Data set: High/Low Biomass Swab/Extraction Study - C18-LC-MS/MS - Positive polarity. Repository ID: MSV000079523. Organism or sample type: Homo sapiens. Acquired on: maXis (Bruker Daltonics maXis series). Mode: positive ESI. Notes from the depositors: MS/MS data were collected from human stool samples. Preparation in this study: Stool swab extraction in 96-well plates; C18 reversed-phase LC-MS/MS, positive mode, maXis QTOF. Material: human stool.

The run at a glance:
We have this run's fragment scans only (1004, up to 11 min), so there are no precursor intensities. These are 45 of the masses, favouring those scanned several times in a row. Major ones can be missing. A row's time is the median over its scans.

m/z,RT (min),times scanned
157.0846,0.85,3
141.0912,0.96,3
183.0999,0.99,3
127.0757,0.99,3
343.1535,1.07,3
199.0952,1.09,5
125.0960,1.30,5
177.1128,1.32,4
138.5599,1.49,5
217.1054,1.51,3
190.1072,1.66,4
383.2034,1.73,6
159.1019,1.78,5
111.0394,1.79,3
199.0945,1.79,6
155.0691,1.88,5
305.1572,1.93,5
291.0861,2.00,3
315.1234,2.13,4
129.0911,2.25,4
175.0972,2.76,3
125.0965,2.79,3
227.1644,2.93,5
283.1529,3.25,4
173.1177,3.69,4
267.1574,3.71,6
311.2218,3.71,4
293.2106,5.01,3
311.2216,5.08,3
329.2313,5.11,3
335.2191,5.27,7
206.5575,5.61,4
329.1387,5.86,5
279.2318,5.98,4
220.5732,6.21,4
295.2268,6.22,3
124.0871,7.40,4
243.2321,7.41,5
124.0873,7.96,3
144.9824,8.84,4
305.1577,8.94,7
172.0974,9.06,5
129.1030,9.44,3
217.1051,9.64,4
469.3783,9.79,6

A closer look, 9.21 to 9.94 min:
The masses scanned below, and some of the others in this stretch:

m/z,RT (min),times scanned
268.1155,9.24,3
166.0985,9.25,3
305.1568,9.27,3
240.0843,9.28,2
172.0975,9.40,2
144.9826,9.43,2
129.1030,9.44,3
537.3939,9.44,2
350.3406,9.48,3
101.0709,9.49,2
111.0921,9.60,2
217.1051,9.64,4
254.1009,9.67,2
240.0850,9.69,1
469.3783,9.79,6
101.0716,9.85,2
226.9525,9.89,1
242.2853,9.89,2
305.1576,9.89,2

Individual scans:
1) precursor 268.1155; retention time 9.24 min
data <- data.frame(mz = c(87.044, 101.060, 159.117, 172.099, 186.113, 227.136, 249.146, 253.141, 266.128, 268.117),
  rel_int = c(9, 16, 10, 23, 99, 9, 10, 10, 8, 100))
Likely formula C11H19NO5 ([M+Na]+, ion C11H19NNaO5+). Class: Carboxylic acids and derivatives. A better scan would help confirm this.
Peak assignments:
  m/z 268.117 C11H19NNaO5+ (precursor)
  m/z 186.113 C9H16NO3+ (C2H3NaO2 lost)
  m/z 101.060 C5H9O2+
  m/z 87.044 C4H7O2+
Ranked candidates for C11H19NO5 [M+Na]+:
  9% CCC(=O)OCCN(CCOC(C)=O)C(C)=O (in silico)
  8% 2-[formyl(2-propanoyloxyethyl)amino]ethyl propanoate, CCC(=O)OCCN(C=O)CCOC(=O)CC
  83% other

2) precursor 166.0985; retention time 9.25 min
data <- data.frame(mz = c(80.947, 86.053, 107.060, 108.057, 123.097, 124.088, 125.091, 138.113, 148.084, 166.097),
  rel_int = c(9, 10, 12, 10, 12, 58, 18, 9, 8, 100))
Best ion formula, uncertain: C8H12N3O+.

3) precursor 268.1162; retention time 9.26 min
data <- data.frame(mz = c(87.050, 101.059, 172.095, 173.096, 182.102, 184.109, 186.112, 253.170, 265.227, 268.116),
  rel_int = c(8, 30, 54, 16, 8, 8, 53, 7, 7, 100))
Candidate ion formulas, none certain: C13H18NO5+ 0.14. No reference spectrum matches.

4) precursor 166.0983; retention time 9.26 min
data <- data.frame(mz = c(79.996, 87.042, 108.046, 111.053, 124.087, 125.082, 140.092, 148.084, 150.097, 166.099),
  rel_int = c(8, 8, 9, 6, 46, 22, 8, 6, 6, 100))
Best ion formula, uncertain: C8H12N3O+. A better scan would help confirm this.
Peak assignments:
  m/z 166.099 C8H12N3O+ (precursor)
  m/z 124.087 C6H10N3+ (C2H2O lost)
  m/z 108.046 C6H6NO+ (C2H6N2 lost)
Ranked candidates for C8H11N3O [M+H]+:
  22% N-(4,6-dimethylpyrimidin-2-yl)acetamide, CC(=O)Nc1nc(C)cc(C)n1
  3% N-(2,4-diaminophenyl)acetamide, CC(=O)Nc1ccc(N)cc1N
  75% other

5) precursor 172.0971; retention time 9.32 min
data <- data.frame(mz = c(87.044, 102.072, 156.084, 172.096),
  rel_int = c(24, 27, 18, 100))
Best ion formula, uncertain: C8H14NO3+. A better scan would help confirm this.

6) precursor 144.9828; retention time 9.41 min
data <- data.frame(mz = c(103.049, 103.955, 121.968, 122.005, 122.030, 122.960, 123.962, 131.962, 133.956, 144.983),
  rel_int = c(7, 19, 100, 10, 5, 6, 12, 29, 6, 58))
Reads as inorganic or metal-containing ion.

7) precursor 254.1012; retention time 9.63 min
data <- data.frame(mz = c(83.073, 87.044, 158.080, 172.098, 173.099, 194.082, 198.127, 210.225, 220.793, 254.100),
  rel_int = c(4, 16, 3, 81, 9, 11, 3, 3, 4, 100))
Tentatively 2-[acetyl(2-acetyloxyethyl)amino]ethyl acetate, CC(=O)OCCN(CCOC(C)=O)C(C)=O (C10H17NO5, [M+Na]+).
Peak assignments:
  m/z 254.100 C10H17NNaO5+ (precursor)
  m/z 194.082 C10H12NO3+
  m/z 172.098 C8H14NO3+ (C2H3NaO2 lost)
  m/z 87.044 C4H7O2+
Ranked candidates for C10H17NO5 [M+Na]+:
  60% 2-[acetyl(2-acetyloxyethyl)amino]ethyl acetate, CC(=O)OCCN(CCOC(C)=O)C(C)=O
  40% other

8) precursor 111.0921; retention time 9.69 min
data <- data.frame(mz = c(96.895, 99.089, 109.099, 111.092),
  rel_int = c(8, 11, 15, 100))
Best ion formula, uncertain: C6H11N2+. A better scan would help confirm this.

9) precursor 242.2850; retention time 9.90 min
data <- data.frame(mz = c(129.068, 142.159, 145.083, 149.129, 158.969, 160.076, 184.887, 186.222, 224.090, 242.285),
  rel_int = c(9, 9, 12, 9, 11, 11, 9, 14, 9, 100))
Composition C16H36N+; not identified further.

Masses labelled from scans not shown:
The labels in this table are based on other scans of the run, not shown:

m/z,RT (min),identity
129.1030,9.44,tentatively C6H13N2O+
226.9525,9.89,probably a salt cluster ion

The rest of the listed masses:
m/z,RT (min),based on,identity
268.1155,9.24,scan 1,probably C11H19NO5 [M+Na]+
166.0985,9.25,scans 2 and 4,tentatively C8H12N3O+
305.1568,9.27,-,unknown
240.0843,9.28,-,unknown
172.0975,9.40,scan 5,tentatively C8H14NO3+
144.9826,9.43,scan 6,probably an inorganic or metal-containing ion
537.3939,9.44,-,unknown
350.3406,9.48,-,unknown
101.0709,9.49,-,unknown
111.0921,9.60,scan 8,tentatively C6H11N2+
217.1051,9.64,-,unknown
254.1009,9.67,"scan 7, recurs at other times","tentatively 2-[acetyl(2-acetyloxyethyl)amino]ethyl acetate, C10H17NO5 [M+Na]+, usually a lab contaminant (perhaps background, or a peak's tail)"
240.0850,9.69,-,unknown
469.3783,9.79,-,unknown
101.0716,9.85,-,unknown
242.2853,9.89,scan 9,probably C16H36N+
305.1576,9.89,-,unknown